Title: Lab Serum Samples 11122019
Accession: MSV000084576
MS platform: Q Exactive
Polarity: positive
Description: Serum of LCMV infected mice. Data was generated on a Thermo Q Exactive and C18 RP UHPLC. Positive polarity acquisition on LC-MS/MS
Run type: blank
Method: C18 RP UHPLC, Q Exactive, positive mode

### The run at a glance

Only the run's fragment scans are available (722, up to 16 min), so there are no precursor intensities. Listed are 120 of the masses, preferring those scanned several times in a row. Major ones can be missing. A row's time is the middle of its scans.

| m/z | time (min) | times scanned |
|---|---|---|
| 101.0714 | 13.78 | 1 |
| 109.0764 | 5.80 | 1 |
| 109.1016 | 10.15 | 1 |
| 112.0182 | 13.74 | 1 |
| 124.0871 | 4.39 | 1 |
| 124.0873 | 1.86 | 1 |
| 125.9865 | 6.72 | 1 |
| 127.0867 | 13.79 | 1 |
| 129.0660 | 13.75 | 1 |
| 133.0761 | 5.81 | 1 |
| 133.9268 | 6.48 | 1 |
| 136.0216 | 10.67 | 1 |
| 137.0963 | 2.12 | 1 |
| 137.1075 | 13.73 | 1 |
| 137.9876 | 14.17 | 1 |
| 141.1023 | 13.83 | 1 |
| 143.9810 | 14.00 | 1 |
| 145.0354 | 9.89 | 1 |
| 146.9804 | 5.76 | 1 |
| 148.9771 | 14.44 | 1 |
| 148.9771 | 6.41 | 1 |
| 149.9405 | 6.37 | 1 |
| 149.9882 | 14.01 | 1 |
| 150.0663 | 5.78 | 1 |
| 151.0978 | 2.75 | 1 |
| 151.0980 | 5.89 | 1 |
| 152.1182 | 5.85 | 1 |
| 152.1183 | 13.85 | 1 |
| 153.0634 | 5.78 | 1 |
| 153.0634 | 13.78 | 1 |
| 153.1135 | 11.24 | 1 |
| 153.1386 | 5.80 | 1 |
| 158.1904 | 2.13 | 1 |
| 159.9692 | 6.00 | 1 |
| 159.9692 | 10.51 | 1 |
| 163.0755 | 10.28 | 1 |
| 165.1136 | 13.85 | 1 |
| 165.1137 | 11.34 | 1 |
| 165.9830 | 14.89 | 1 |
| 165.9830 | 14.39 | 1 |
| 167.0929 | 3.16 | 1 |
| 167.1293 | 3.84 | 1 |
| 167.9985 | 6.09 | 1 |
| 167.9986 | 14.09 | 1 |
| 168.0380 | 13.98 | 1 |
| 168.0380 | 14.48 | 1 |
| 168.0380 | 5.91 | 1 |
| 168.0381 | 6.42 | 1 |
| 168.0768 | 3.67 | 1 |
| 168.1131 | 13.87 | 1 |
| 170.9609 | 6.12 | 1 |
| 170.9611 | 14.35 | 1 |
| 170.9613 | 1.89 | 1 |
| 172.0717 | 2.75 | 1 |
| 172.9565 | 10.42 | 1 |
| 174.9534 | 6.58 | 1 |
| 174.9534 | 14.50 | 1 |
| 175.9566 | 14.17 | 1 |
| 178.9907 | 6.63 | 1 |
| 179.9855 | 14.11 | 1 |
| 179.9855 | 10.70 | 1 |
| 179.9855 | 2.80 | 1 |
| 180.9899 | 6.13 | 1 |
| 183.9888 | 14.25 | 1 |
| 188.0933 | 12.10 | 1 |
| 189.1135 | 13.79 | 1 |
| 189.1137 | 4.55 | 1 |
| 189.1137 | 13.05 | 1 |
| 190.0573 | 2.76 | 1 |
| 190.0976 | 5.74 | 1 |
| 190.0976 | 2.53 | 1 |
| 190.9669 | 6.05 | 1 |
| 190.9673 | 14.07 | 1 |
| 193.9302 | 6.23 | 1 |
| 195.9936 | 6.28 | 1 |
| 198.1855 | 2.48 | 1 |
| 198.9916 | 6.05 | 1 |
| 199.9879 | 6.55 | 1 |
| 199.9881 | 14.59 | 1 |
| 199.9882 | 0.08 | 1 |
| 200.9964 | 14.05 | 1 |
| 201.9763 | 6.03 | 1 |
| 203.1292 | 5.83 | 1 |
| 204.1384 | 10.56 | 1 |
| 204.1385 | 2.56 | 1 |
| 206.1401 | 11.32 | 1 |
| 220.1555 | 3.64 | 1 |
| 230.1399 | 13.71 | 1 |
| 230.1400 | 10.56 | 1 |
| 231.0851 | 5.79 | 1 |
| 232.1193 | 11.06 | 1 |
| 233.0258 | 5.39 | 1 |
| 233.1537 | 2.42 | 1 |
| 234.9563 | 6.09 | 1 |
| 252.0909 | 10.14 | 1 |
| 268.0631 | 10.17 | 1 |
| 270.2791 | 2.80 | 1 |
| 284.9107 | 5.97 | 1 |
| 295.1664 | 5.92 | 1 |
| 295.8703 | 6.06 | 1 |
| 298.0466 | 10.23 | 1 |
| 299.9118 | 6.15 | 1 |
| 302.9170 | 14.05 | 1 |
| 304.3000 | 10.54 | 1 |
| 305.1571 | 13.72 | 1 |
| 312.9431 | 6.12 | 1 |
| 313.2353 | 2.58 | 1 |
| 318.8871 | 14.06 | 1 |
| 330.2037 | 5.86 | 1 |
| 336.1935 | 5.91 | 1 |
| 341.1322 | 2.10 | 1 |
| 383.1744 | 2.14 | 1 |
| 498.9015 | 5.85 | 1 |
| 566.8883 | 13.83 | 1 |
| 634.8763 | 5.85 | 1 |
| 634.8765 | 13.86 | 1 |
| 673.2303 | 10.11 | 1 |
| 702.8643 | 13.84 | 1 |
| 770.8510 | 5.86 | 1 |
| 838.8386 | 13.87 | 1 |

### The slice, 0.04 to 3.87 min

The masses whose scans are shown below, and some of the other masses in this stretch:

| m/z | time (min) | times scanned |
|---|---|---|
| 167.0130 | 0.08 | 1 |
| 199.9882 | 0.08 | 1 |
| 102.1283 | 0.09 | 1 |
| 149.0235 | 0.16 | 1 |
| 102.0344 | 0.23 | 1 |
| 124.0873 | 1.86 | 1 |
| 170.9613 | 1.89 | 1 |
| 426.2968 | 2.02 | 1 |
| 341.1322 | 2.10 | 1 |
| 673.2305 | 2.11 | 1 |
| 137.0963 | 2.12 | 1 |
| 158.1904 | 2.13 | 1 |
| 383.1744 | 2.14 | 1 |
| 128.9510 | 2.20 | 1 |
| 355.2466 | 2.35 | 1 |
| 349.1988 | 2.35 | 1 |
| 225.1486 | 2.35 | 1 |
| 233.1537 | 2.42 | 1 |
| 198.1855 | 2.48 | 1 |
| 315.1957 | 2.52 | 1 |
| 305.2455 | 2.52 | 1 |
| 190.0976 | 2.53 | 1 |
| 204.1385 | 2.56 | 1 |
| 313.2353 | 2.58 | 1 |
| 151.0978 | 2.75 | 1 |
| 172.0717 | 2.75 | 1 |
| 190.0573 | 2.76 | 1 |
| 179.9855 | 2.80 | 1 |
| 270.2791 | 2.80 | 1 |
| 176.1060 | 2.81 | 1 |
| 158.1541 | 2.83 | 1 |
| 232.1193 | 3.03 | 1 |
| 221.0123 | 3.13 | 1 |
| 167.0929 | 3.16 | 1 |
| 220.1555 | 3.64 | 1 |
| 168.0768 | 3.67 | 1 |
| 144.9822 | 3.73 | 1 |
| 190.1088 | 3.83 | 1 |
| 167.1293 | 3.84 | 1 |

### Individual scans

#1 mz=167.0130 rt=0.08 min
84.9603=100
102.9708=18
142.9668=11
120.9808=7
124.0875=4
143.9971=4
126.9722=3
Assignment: Probably not a sample metabolite as such: calcium adduct ion, CaC5H7N2O2+. Confidence 0.86.

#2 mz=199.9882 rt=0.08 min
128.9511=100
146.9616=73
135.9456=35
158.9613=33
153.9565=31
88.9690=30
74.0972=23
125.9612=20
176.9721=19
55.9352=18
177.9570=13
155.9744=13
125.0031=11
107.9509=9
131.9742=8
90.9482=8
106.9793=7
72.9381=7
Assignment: Likely inorganic or metal-containing ion. Confidence 0.80.

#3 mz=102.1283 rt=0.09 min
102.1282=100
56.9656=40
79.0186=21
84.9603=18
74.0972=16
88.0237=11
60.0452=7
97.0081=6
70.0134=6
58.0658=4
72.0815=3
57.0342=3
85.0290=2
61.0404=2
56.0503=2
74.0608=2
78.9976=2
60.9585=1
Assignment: Best ion formula, uncertain: C6H16N+.

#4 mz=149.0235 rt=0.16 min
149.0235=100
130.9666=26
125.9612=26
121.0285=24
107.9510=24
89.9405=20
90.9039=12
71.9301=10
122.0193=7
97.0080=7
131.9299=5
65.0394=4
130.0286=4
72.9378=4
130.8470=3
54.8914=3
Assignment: Likely inorganic or metal-containing ion. Confidence 0.80.

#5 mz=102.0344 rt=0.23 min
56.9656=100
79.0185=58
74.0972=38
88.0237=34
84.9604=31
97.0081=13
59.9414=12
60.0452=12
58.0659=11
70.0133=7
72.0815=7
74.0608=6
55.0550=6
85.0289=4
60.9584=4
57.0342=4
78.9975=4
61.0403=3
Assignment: Formula: undetermined. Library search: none.

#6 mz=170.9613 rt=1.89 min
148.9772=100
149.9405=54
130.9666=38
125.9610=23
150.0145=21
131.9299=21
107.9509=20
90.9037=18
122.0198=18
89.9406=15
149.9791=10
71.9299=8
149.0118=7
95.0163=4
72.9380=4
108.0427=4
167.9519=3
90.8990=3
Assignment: Likely inorganic or metal-containing ion. Confidence 0.80.

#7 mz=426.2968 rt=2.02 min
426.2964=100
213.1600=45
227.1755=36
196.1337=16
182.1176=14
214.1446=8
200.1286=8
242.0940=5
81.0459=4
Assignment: Best ion formula, uncertain: C22H40N3O5+. Confidence 0.58.
Assigned peaks: 426.2964 = C22H40N3O5+ precursor; 227.1755 = C12H23N2O2+; 214.1446 = C11H20NO3+; 213.1600 = C11H21N2O2+; 200.1286 = C10H18NO3+; 196.1337 = C11H18NO2+; 182.1176 = C10H16NO2+; 81.0459 = C4H5N2+

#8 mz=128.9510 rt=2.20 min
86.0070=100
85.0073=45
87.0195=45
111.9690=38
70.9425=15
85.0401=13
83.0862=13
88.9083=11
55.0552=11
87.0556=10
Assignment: Formula: undetermined. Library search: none.

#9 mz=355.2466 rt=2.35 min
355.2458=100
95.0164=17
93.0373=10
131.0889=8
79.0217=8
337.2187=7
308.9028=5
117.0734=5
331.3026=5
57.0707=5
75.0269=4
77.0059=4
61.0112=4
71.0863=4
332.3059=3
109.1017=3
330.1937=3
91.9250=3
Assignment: Low-mass fragments fit 109.1017 C8H13+, 71.0863 C5H11+. Formula: undetermined. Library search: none.

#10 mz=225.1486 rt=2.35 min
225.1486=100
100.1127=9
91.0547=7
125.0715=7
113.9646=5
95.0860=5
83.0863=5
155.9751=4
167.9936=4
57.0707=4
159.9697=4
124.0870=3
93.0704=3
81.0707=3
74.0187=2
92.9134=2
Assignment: Best ion formula, uncertain: C13H21O3+.

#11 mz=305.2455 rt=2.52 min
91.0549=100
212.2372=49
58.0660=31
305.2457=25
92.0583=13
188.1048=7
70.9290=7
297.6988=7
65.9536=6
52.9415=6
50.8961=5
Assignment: Likely formula C18H34O2 ([M+Na]+, ion C18H34NaO2+). This ion alone may not settle the call. Confidence 0.75.
Assigned peaks: 305.2457 = C18H34NaO2+ precursor; 91.0549 = C7H7+

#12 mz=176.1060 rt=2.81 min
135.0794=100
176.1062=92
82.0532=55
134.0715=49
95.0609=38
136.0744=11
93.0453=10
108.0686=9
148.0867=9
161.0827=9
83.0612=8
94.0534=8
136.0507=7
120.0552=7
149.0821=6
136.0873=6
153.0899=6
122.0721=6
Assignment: Low-mass fragments fit 161.0827 C8H9N4+, 136.0873 C7H10N3+, 134.0715 C7H8N3+, 122.0721 C6H8N3+. Formula: undetermined. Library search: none.

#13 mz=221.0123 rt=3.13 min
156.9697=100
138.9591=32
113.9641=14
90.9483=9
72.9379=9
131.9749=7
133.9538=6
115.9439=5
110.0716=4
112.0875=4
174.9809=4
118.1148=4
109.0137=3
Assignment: Likely inorganic or metal-containing ion. Confidence 0.80.

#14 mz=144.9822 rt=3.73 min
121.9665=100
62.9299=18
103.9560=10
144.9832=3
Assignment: Likely inorganic or metal-containing ion. Confidence 0.80.

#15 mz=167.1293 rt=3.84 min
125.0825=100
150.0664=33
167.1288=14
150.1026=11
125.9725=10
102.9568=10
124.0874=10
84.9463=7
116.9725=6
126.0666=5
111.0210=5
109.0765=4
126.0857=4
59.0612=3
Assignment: Likely formula C8H14N4 ([M+H]+, ion C8H15N4+). Confidence 0.85.
Assigned peaks: 167.1288 = C8H15N4+ precursor; 150.1026 = C8H12N3+ loss of NH3; 125.0825 = C5H9N4+ loss of C3H6; 124.0874 = C6H10N3+ loss of C2H5N; 109.0765 = C6H9N2+ loss of C2H6N2

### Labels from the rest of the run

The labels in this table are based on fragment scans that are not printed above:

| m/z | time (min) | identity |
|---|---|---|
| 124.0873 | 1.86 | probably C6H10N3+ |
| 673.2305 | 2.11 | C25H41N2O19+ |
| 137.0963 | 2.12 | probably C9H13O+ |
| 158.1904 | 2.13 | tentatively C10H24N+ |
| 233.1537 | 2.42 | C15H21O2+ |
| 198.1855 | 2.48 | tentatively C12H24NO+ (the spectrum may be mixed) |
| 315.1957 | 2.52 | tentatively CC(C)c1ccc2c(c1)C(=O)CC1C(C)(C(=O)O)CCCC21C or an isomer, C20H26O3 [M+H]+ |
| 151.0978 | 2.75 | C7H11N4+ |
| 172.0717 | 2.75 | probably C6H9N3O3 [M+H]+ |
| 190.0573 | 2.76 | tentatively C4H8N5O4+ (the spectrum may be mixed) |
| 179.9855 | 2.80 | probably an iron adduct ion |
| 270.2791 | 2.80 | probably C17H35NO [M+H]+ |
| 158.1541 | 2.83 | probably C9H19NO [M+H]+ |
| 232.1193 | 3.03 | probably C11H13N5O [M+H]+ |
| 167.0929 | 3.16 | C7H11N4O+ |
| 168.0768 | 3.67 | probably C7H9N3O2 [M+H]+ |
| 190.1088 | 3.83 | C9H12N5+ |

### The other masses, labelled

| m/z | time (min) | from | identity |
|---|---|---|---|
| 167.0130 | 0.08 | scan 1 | probably a calcium adduct ion |
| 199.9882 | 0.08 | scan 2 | probably an inorganic or metal-containing ion |
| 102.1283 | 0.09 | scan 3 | tentatively C6H16N+ |
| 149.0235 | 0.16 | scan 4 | probably an inorganic or metal-containing ion |
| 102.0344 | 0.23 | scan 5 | unknown |
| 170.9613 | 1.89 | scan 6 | probably an inorganic or metal-containing ion |
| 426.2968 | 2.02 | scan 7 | tentatively C22H40N3O5+ |
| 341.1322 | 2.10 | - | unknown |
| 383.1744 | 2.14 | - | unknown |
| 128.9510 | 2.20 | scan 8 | unknown |
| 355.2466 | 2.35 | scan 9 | unknown |
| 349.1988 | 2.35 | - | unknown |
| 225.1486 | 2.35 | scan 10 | tentatively C13H21O3+ |
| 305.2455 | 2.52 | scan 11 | probably C18H34O2 [M+Na]+ |
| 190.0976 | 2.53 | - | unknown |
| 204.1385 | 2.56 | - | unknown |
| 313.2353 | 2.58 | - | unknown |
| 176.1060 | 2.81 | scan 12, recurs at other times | unknown (perhaps background, or a peak's tail) |
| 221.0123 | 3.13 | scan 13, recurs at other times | probably an inorganic or metal-containing ion (perhaps background, or a peak's tail) |
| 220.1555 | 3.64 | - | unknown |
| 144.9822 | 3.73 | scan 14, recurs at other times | probably an inorganic or metal-containing ion (perhaps background, or a peak's tail) |
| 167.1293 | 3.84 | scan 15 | probably C8H14N4 [M+H]+ |